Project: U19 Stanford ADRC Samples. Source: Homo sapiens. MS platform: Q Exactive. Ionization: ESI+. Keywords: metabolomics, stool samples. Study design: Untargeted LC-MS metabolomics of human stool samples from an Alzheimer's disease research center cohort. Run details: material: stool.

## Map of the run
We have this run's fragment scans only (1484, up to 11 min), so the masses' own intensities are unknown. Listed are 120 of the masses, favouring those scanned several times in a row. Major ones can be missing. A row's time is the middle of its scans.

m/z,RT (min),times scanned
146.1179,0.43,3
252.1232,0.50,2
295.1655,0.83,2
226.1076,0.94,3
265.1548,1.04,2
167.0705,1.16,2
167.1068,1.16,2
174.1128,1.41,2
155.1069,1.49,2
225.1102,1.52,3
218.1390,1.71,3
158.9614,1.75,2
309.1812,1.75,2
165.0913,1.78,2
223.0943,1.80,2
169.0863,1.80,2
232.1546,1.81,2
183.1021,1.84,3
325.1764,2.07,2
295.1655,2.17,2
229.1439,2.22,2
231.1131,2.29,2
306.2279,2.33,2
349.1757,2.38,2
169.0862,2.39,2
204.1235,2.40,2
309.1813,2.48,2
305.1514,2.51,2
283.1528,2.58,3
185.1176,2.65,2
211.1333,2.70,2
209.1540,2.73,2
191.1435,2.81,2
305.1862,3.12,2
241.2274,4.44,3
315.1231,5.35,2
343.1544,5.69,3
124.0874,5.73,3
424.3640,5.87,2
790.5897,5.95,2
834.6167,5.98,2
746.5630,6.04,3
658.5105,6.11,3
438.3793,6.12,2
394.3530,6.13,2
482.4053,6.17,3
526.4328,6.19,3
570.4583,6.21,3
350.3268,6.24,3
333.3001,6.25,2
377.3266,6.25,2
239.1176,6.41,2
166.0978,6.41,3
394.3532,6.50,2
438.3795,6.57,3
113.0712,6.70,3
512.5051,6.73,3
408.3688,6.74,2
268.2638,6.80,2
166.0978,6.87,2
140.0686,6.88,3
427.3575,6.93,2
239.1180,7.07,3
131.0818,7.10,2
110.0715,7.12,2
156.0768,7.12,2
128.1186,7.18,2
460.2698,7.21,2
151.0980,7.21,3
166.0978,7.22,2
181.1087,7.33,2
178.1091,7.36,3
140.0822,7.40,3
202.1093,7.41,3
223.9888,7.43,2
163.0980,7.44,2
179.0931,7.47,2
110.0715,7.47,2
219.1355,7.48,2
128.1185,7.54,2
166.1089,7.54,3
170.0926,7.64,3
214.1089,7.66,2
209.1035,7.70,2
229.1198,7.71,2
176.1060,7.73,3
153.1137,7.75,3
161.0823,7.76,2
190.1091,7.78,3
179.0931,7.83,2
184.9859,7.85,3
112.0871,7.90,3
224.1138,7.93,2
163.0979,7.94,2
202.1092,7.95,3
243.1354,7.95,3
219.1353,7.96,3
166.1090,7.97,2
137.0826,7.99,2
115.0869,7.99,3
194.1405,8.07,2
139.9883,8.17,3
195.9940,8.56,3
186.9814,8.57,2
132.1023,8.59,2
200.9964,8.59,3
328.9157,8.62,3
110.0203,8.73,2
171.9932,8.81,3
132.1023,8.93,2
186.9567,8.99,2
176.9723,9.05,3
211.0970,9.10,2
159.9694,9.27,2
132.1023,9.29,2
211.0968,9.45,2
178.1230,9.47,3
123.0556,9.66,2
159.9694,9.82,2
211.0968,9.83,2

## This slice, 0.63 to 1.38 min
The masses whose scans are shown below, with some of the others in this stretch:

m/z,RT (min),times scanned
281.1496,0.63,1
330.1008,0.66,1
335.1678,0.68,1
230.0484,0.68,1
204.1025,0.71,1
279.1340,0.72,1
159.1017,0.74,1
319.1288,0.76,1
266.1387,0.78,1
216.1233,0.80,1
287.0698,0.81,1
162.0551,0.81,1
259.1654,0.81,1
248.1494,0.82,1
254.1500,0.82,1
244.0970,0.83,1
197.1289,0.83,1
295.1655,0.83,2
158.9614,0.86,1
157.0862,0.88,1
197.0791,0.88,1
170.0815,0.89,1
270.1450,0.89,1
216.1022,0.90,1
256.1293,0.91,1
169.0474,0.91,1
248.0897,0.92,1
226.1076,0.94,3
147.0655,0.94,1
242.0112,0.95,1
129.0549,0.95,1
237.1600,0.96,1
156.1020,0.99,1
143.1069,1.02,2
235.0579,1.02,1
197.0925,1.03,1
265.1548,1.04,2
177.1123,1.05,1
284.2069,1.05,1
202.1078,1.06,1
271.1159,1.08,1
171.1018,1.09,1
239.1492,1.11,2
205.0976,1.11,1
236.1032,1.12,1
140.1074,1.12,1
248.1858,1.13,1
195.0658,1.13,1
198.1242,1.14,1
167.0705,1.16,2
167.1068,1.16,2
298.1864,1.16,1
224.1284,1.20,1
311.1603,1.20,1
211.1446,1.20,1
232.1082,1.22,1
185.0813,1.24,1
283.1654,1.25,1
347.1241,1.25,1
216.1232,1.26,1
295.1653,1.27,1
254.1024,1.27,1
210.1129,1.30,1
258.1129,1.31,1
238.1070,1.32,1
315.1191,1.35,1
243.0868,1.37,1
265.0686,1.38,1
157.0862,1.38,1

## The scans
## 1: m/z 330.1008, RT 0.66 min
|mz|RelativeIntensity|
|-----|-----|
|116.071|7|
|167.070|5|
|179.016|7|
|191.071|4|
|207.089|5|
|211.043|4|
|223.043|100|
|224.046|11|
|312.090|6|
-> Formula candidates: C14H20NO6S+, score 0.57; C16H17N3O3P+, score 0.12. Top candidate: [M+H]+ of C14H19NO6S. Under C14H20NO6S+: fragments: 312.090 C14H18NO5S+, 223.043 C11H11O3S+, 211.043 C10H11O3S+, 191.071 C11H11O3+, 179.016 C9H7O2S+, 167.070 C9H11O3+, 116.071 C5H10NO2+.

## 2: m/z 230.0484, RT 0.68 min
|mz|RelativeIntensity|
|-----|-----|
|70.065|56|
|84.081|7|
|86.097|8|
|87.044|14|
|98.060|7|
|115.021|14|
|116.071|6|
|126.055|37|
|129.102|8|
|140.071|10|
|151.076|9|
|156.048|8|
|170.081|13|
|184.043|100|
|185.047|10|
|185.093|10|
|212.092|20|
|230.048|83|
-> Ion formula C9H12NO4S+; adduct and structure open. Class: Carboxylic acids and derivatives.
Assigned peaks: 70.065: C4H8N+; 84.081: C5H10N+; 87.044: C4H7O2+; 98.060: C5H8NO+; 115.021: C5H7OS+; 116.071: C5H10NO2+; 126.055: C6H8NO2+; 140.071: C7H10NO2+ (loss of C2H2O2S); 151.076: C9H11O2+ (loss of HNO2S); 156.048: C7H10NOS+ (loss of C2H2O3); 170.081: C8H12NO3+ (loss of COS); 184.043: C8H10NO2S+ (loss of CH2O2); 230.048: C9H12NO4S+ (precursor)

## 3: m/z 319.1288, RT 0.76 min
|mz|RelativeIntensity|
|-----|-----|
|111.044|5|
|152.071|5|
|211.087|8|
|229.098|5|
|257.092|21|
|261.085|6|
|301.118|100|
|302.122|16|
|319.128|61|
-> Ion formula probably C16H19N2O5+.
Assigned peaks: 111.044: C6H7O2+; 152.071: C8H10NO2+; 211.087: C13H11N2O+; 229.098: C13H13N2O2+ (loss of C3H6O3); 257.092: C14H13N2O3+ (loss of C2H6O2); 301.118: C16H17N2O4+ (loss of H2O); 319.128: C16H19N2O5+ (precursor)

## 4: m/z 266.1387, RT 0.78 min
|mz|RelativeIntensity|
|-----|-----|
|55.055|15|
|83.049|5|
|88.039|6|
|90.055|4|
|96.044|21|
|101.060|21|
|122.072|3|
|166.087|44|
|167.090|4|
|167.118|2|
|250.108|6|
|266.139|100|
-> Ion formula probably C14H20NO4+.
Assigned peaks: 55.055: C4H7+; 83.049: C5H7O+; 88.039: C3H6NO2+; 90.055: C3H8NO2+; 96.044: C5H6NO+; 101.060: C5H9O2+; 166.087: C9H12NO2+; 250.108: C13H16NO4+ (loss of CH4); 266.139: C14H20NO4+ (precursor)

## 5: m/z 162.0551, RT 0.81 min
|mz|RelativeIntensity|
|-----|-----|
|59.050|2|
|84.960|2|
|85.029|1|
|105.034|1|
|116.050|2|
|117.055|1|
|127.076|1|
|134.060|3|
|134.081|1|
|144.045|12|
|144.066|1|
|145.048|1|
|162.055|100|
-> Ion formula C9H8NO2+; adduct and structure open.
Assigned peaks: 85.029: C4H5O2+ (loss of C5H3N); 105.034: C7H5O+ (loss of C2H3NO); 116.050: C8H6N+ (loss of CH2O2); 134.060: C8H8NO+ (loss of CO); 144.045: C9H6NO+ (loss of H2O); 162.055: C9H8NO2+ (precursor)

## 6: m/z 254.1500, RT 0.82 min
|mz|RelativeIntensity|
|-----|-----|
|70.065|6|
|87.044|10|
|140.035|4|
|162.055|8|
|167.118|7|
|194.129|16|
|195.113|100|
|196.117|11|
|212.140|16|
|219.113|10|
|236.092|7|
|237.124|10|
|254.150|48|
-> Ion C12H20N3O3+, likely [M+H]+ of C12H19N3O3; structure open. Class: Carboxylic acids and derivatives.
Assigned peaks: 70.065: C4H8N+; 87.044: C4H7O2+; 140.035: C6H6NO3+; 162.055: C9H8NO2+; 167.118: C9H15N2O+ (loss of C3H5NO2); 194.129: C10H16N3O+ (loss of C2H4O2); 195.113: C10H15N2O2+ (loss of C2H5NO); 212.140: C10H18N3O2+ (loss of C2H2O); 219.113: C12H15N2O2+ (loss of H2O + NH3); 237.124: C12H17N2O3+ (loss of NH3); 254.150: C12H20N3O3+ (precursor)
Candidates for C12H19N3O3 [M+H]+, with the chance of each: 0.22 CC(=O)NCCCC1NC(=O)C2CCCN2C1=O (in silico); 0.78 none of these

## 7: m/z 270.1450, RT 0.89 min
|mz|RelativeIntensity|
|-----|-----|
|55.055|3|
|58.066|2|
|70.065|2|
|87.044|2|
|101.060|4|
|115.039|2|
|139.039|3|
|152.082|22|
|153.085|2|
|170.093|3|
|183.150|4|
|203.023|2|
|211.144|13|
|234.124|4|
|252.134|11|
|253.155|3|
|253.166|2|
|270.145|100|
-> Ion formula probably C12H20N3O4+.
Assigned peaks: 55.055: C4H7+; 58.066: C3H8N+; 70.065: C4H8N+; 87.044: C4H7O2+; 101.060: C5H9O2+; 115.039: C5H7O3+; 139.039: C7H7O3+; 152.082: C7H10N3O+; 170.093: C7H12N3O2+; 183.150: C10H19N2O+ (loss of C2HNO3); 211.144: C11H19N2O2+ (loss of CHNO2); 234.124: C12H16N3O2+ (loss of 2 H2O); 252.134: C12H18N3O3+ (loss of H2O); 270.145: C12H20N3O4+ (precursor)

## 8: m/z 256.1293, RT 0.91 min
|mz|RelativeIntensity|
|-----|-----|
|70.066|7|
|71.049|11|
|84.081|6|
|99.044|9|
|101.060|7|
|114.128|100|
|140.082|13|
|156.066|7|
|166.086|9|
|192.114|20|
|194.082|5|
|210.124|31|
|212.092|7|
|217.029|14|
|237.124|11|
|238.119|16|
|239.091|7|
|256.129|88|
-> Ion C11H18N3O4+, likely [M+H]+ of C11H17N3O4; structure open.
Assigned peaks: 70.066: C4H8N+; 71.049: C4H7O+; 84.081: C5H10N+; 99.044: C5H7O2+; 101.060: C5H9O2+; 114.128: C7H16N+; 140.082: C6H10N3O+; 156.066: C7H10NO3+; 166.086: C9H12NO2+ (loss of C2H6N2O2); 192.114: C10H14N3O+ (loss of CH2O2 + H2O); 194.082: C10H12NO3+ (loss of CH6N2O); 210.124: C10H16N3O2+ (loss of CH2O2); 212.092: C10H14NO4+ (loss of CH4N2); 238.119: C11H16N3O3+ (loss of H2O); 256.129: C11H18N3O4+ (precursor)

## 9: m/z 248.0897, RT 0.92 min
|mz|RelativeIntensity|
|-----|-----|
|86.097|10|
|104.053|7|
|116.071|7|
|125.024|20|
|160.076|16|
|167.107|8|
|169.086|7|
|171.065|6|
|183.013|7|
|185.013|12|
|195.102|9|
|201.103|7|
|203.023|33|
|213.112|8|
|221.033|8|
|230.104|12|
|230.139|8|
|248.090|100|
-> Ion formula probably C11H15NNaO4+.
Assigned peaks: 86.097: C5H12N+; 116.071: C5H10NO2+; 125.024: C6H5O3+; 160.076: C10H10NO+; 167.107: C10H15O2+ (loss of CNNaO2); 169.086: C9H13O3+ (loss of C2H2NNaO); 171.065: C8H11O4+ (loss of C3H4NNa); 195.102: C11H15O3+ (loss of NNaO); 248.090: C11H15NNaO4+ (precursor)
Candidates for C11H15NO4 [M+Na]+, with the chance of each: 0.25 Etilevodopa, CCOC(=O)C(N)Cc1ccc(O)c(O)c1; 0.75 none of these

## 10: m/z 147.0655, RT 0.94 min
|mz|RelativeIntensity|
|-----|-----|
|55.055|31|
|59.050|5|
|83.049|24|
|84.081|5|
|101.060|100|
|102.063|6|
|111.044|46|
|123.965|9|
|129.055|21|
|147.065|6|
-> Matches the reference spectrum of adipic acid. Formula C6H10O4, ion [M+H]+, structure O=C(O)CCCCC(=O)O. A positional isomer or stereoisomer could give the same spectrum. Belongs to Lipids and lipid-like molecules > Fatty Acyls.
Assigned peaks: 55.055: C4H7+ (loss of C2H4O4); 59.050: C3H7O+ (loss of C3H4O3); 83.049: C5H7O+ (loss of CH2O2 + H2O); 101.060: C5H9O2+ (loss of CH2O2); 111.044: C6H7O2+ (loss of 2 H2O); 129.055: C6H9O3+ (loss of H2O); 147.065: C6H11O4+ (precursor)

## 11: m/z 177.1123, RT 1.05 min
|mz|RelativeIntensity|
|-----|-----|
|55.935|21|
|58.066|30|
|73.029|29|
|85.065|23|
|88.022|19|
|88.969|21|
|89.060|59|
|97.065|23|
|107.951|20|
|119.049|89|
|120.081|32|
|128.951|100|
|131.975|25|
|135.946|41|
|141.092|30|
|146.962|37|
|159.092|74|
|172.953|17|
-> The ion at 89.060 would be the monomer if this is a proton-bound dimer. Losses from the precursor: 2 H2O to 141.092. By mass alone: 120.081 C8H10N+, 89.060 C4H9O2+, 85.065 C5H9O+, 73.029 C3H5O2+, 58.066 C3H8N+. Often a marker: 120.081 (phenylalanine immonium), 89.060 (polyethylene glycol unit); isomers are possible.

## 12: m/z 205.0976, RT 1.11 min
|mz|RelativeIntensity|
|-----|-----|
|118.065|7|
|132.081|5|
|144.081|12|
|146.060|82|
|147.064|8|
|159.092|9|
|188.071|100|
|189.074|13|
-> Putatively Tryptophan (C11H12N2O2, [M+H]+): NC(Cc1c[nH]c2ccccc12)C(=O)O Ambiguous: O=C(O)CNCc1c[nH]c2ccccc12 fits too. (Organoheterocyclic compounds / Indoles and derivatives).
Assigned peaks: 118.065: C8H8N+ (loss of C3H5NO2); 132.081: C9H10N+ (loss of C2H3NO2); 144.081: C10H10N+ (loss of CH3NO2); 146.060: C9H8NO+ (loss of C2H5NO); 159.092: C10H11N2+ (loss of CH2O2); 188.071: C11H10NO2+ (loss of NH3)

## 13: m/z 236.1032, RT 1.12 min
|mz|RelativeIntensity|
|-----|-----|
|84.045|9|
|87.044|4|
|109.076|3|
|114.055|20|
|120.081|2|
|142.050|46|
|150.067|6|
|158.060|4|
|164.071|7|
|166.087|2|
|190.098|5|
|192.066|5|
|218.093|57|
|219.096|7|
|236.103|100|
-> Ion C11H14N3O3+, likely [M+H]+ of C11H13N3O3; structure open.
Assigned peaks: 84.045: C4H6NO+; 87.044: C4H7O2+; 109.076: C6H9N2+; 114.055: C5H8NO2+; 120.081: C8H10N+; 142.050: C6H8NO3+ (loss of C5H6N2); 150.067: C7H8N3O+ (loss of C4H6O2); 158.060: C10H8NO+ (loss of CH6N2O2); 164.071: C9H10NO2+ (loss of C2H4N2O); 166.087: C9H12NO2+ (loss of C2H2N2O); 190.098: C10H12N3O+ (loss of CH2O2); 192.066: C10H10NO3+ (loss of CH4N2); 218.093: C11H12N3O2+ (loss of H2O); 236.103: C11H14N3O3+ (precursor)
Candidates for C11H13N3O3 [M+H]+, with the chance of each: 0.17 4-[(2-oxo-1,3-dihydrobenzimidazol-5-yl)amino]butanoic acid, O=C(O)CCCNc1ccc2[nH]c(=O)[nH]c2c1; 0.83 none of these

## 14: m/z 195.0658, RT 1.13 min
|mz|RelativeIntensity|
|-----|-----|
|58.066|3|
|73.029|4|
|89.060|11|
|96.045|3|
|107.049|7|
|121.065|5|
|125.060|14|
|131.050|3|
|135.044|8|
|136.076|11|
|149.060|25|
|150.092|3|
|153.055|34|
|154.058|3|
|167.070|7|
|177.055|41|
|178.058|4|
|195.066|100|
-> Ion C10H11O4+, likely [M+H]+ of C10H10O4; structure open.
Assigned peaks: 73.029: C3H5O2+; 107.049: C7H7O+ (loss of C3H4O3); 121.065: C8H9O+ (loss of C2H2O3); 125.060: C7H9O2+ (loss of C3H2O2); 131.050: C9H7O+ (loss of CH2O2 + H2O); 135.044: C8H7O2+ (loss of C2H4O2); 149.060: C9H9O2+ (loss of CH2O2); 153.055: C8H9O3+ (loss of C2H2O); 167.070: C9H11O3+ (loss of CO); 177.055: C10H9O3+ (loss of H2O); 195.066: C10H11O4+ (precursor)

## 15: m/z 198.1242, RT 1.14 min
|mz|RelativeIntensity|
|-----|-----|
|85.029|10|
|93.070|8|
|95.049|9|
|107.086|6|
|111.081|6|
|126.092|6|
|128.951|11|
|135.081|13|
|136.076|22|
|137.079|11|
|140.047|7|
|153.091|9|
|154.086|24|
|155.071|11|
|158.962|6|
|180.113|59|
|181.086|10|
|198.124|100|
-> Ion C9H16N3O2+; neutral C9H15N3O2, RDBE 4; structure open.
Assigned peaks: 85.029: C4H5O2+; 93.070: C7H9+; 95.049: C6H7O+; 107.086: C8H11+ (loss of CH5N3O2); 111.081: C7H11O+ (loss of C2H5N3O); 126.092: C7H12NO+ (loss of C2H4N2O); 136.076: C8H10NO+ (loss of CH6N2O); 154.086: C8H12NO2+ (loss of CH4N2); 180.113: C9H14N3O+ (loss of H2O); 198.124: C9H16N3O2+ (precursor)

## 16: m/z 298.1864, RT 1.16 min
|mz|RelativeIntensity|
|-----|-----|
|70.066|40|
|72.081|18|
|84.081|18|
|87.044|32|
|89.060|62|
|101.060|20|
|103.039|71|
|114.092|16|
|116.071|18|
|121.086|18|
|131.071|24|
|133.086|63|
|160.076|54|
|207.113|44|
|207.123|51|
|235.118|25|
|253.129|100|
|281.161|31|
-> Ion formula C12H28NO7+; adduct and structure open.
Assigned peaks: 87.044: C4H7O2+; 89.060: C4H9O2+; 101.060: C5H9O2+; 103.039: C4H7O3+; 121.086: C5H13O3+; 131.071: C6H11O3+; 133.086: C6H13O3+; 160.076: C10H10NO+; 207.123: C9H19O5+ (loss of C3H9NO2); 235.118: C10H19O6+; 253.129: C10H21O7+ (loss of C2H7N); 281.161: C12H25O7+ (loss of NH3)

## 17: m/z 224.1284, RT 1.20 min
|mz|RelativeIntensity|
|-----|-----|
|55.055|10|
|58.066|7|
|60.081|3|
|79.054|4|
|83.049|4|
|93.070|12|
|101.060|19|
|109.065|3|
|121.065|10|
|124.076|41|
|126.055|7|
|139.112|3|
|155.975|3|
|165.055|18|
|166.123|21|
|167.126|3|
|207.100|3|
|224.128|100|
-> Ion formula C12H18NO3+; adduct and structure open.
Assigned peaks: 55.055: C4H7+; 58.066: C3H8N+; 60.081: C3H10N+; 79.054: C6H7+; 83.049: C5H7O+; 93.070: C7H9+; 101.060: C5H9O2+; 109.065: C7H9O+; 121.065: C8H9O+; 124.076: C7H10NO+; 126.055: C6H8NO2+ (loss of C6H10O); 139.112: C9H15O+ (loss of C3H3NO2); 165.055: C9H9O3+ (loss of C3H9N); 166.123: C10H16NO+ (loss of C2H2O2); 224.128: C12H18NO3+ (precursor)

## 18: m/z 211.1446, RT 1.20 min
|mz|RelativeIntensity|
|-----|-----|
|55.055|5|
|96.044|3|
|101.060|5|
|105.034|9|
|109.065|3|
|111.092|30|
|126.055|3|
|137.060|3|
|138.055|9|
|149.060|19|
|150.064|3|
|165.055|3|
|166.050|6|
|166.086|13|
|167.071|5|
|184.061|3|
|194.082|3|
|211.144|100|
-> Ion formula C11H19N2O2+; adduct and structure open.
Assigned peaks: 55.055: C4H7+; 96.044: C5H6NO+; 101.060: C5H9O2+; 105.034: C7H5O+; 109.065: C7H9O+; 111.092: C6H11N2+; 126.055: C6H8NO2+ (loss of C5H11N); 137.060: C8H9O2+ (loss of C3H10N2); 138.055: C7H8NO2+ (loss of C4H11N); 166.086: C9H12NO2+ (loss of C2H7N); 211.144: C11H19N2O2+ (precursor)

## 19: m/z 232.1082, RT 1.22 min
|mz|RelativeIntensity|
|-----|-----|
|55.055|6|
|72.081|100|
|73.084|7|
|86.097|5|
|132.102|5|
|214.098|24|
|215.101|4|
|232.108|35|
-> Ion formula probably C12H14N3O2+.
Assigned peaks: 55.055: C4H7+; 72.081: C4H10N+; 214.098: C12H12N3O+ (loss of H2O); 232.108: C12H14N3O2+ (precursor)

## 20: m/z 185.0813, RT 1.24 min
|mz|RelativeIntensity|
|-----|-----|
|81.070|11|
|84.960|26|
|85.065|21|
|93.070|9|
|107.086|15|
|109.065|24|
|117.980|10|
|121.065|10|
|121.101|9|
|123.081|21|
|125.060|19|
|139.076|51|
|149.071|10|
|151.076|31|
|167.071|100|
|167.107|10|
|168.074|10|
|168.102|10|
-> Ion formula C9H13O4+; adduct and structure open.
Assigned peaks: 81.070: C6H9+; 85.065: C5H9O+; 93.070: C7H9+ (loss of C2H4O4); 107.086: C8H11+ (loss of CH2O4); 109.065: C7H9O+ (loss of C2H4O3); 121.065: C8H9O+ (loss of CH2O2 + H2O); 123.081: C8H11O+ (loss of CH2O3); 125.060: C7H9O2+ (loss of C2H4O2); 139.076: C8H11O2+ (loss of CH2O2); 167.071: C9H11O3+ (loss of H2O)

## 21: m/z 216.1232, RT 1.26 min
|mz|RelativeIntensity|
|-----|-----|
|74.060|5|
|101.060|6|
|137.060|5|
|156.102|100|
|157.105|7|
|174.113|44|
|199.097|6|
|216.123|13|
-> Ion C10H18NO4+, likely [M+H]+ of C10H17NO4; structure open.
Assigned peaks: 74.060: C3H8NO+; 101.060: C5H9O2+; 137.060: C8H9O2+; 156.102: C8H14NO2+ (loss of C2H4O2); 174.113: C8H16NO3+ (loss of C2H2O); 199.097: C10H15O4+ (loss of NH3); 216.123: C10H18NO4+ (precursor)

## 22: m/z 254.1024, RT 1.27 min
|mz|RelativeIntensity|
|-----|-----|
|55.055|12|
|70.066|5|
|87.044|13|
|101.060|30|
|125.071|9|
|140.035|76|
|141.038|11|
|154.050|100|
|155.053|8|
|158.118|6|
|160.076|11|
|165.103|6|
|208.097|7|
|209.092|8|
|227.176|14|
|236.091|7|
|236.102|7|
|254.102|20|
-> Ion C12H16NO5+, likely [M+H]+ of C12H15NO5; structure open.
Assigned peaks: 55.055: C4H7+; 70.066: C4H8N+; 87.044: C4H7O2+; 101.060: C5H9O2+; 140.035: C6H6NO3+; 154.050: C7H8NO3+; 160.076: C10H10NO+ (loss of C2H6O4); 208.097: C11H14NO3+ (loss of CH2O2); 236.091: C12H14NO4+ (loss of H2O); 254.102: C12H16NO5+ (precursor)

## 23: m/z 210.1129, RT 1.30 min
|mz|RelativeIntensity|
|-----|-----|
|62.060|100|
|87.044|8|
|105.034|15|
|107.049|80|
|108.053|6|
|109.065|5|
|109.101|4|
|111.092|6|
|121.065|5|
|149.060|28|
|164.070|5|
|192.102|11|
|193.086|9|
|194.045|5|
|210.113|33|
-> Ion formula C11H16NO3+; adduct and structure open.
Assigned peaks: 62.060: C2H8NO+; 87.044: C4H7O2+; 105.034: C7H5O+; 107.049: C7H7O+; 109.065: C7H9O+; 109.101: C8H13+; 121.065: C8H9O+ (loss of C3H7NO2); 149.060: C9H9O2+ (loss of C2H7NO); 164.070: C9H10NO2+ (loss of C2H6O); 192.102: C11H14NO2+ (loss of H2O); 193.086: C11H13O3+ (loss of NH3); 210.113: C11H16NO3+ (precursor)

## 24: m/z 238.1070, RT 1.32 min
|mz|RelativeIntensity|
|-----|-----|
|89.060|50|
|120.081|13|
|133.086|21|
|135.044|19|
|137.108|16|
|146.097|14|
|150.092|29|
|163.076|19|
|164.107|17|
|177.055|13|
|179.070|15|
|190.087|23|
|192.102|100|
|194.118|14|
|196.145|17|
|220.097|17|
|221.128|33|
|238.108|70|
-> Ion C12H16NO4+, likely [M+H]+ of C12H15NO4; structure open.
Assigned peaks: 89.060: C4H9O2+; 120.081: C8H10N+; 133.086: C6H13O3+; 135.044: C8H7O2+; 146.097: C10H12N+ (loss of C2H4O4); 150.092: C9H12NO+ (loss of C3H4O3); 163.076: C10H11O2+ (loss of C2H5NO2); 164.107: C10H14NO+ (loss of C2H2O3); 177.055: C10H9O3+ (loss of C2H7NO); 179.070: C10H11O3+ (loss of C2H5NO); 190.087: C11H12NO2+ (loss of CH4O2); 192.102: C11H14NO2+ (loss of CH2O2); 194.118: C11H16NO2+ (loss of CO2); 220.097: C12H14NO3+ (loss of H2O); 238.108: C12H16NO4+ (precursor)

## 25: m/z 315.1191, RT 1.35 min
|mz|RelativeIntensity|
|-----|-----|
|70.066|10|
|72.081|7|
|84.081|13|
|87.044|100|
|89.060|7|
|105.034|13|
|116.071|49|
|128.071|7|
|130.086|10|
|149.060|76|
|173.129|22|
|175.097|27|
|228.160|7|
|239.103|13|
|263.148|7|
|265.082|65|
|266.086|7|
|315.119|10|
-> Ion C13H19N2O7+, likely [M+H]+ of C13H18N2O7; structure open. A better scan would help confirm this.
Assigned peaks: 70.066: C4H8N+; 72.081: C4H10N+; 84.081: C5H10N+; 87.044: C4H7O2+; 89.060: C4H9O2+; 105.034: C7H5O+; 116.071: C5H10NO2+; 128.071: C6H10NO2+; 130.086: C6H12NO2+; 149.060: C9H9O2+; 175.097: C8H15O4+; 239.103: C11H15N2O4+ (loss of C2H4O3); 265.082: C12H13N2O5+; 315.119: C13H19N2O7+ (precursor)
Candidates for C13H18N2O7 [M+H]+, with the chance of each: 0.10 COC1=C(NC(CO)C(=O)O)C=C(CO)CC1=NCC(=O)O (in silico); 0.90 none of these

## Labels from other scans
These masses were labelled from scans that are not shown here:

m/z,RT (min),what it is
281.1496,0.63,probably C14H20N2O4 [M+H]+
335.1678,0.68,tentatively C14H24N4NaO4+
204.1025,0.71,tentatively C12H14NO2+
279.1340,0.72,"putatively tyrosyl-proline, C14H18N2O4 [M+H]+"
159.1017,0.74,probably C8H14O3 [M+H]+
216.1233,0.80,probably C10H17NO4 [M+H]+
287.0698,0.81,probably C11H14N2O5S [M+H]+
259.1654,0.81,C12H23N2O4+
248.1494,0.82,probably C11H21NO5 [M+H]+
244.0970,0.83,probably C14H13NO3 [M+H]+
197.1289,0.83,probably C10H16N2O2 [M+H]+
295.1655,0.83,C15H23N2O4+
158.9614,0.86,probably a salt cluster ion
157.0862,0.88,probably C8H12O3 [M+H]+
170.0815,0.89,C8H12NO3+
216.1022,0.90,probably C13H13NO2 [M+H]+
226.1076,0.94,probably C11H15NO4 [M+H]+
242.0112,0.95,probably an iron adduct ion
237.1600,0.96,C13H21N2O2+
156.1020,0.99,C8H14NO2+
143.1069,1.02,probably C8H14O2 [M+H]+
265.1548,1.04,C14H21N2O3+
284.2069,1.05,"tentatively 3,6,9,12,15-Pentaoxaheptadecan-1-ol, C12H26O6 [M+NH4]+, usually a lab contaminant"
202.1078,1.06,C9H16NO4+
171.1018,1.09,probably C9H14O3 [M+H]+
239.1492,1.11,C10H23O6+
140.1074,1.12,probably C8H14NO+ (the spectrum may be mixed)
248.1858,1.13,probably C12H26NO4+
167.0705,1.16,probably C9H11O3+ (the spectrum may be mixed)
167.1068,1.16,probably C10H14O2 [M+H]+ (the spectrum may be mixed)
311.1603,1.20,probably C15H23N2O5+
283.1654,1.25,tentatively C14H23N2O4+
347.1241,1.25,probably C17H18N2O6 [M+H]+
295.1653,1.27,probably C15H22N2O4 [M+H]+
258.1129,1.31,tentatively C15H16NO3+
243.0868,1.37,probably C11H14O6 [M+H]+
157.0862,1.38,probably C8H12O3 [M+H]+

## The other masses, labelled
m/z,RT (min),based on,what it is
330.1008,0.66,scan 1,not assigned
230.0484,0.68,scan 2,C9H12NO4S+
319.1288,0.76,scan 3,tentatively C16H19N2O5+
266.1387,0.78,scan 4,tentatively C14H20NO4+
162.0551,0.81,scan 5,C9H8NO2+
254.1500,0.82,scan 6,probably C12H19N3O3 [M+H]+
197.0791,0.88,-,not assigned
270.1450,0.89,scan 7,tentatively C12H20N3O4+
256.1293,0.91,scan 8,probably C11H17N3O4 [M+H]+
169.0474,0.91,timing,probably [M+Na]+ of the molecule that gives 147.0655 (putatively adipic acid)
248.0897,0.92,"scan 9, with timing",probably [M+Na]+ of the molecule that gives 226.1076 (C11H15NO4)
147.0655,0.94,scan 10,"putatively adipic acid, C6H10O4 [M+H]+"
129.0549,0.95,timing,probably [M+H-H2O]+ of the molecule that gives 147.0655 (putatively adipic acid)
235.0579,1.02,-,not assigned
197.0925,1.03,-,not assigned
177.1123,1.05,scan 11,not assigned
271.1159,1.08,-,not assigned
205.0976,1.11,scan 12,"putatively Tryptophan or an isomer, C11H12N2O2 [M+H]+"
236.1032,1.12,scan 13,probably C11H13N3O3 [M+H]+
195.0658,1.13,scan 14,probably C10H10O4 [M+H]+
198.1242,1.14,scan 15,C9H16N3O2+
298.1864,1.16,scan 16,C12H28NO7+
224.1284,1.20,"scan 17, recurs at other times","C12H18NO3+ (perhaps background, or a peak's tail)"
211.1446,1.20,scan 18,C11H19N2O2+
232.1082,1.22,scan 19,tentatively C12H14N3O2+
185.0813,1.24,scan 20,C9H13O4+
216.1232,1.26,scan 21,probably C10H17NO4 [M+H]+
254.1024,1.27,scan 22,probably C12H15NO5 [M+H]+
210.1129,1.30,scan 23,C11H16NO3+
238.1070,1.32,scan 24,probably C12H15NO4 [M+H]+
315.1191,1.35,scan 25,probably C13H18N2O7 [M+H]+
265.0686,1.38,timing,probably [M+Na]+ of the molecule that gives 243.0868 (C11H14O6)

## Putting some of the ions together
- At 0.94 min, 2 masses probably come from one molecule, C11H15NO4: 226.1076 [M+H]+ and 248.0897 [M+Na]+.
- At 0.94 min, 3 masses probably come from one molecule, putatively adipic acid (C6H10O4): 147.0655 [M+H]+, 169.0474 [M+Na]+ and 129.0549 [M+H-H2O]+.
- At 1.37 min, 2 masses probably come from one molecule, C11H14O6: 243.0868 [M+H]+ and 265.0686 [M+Na]+.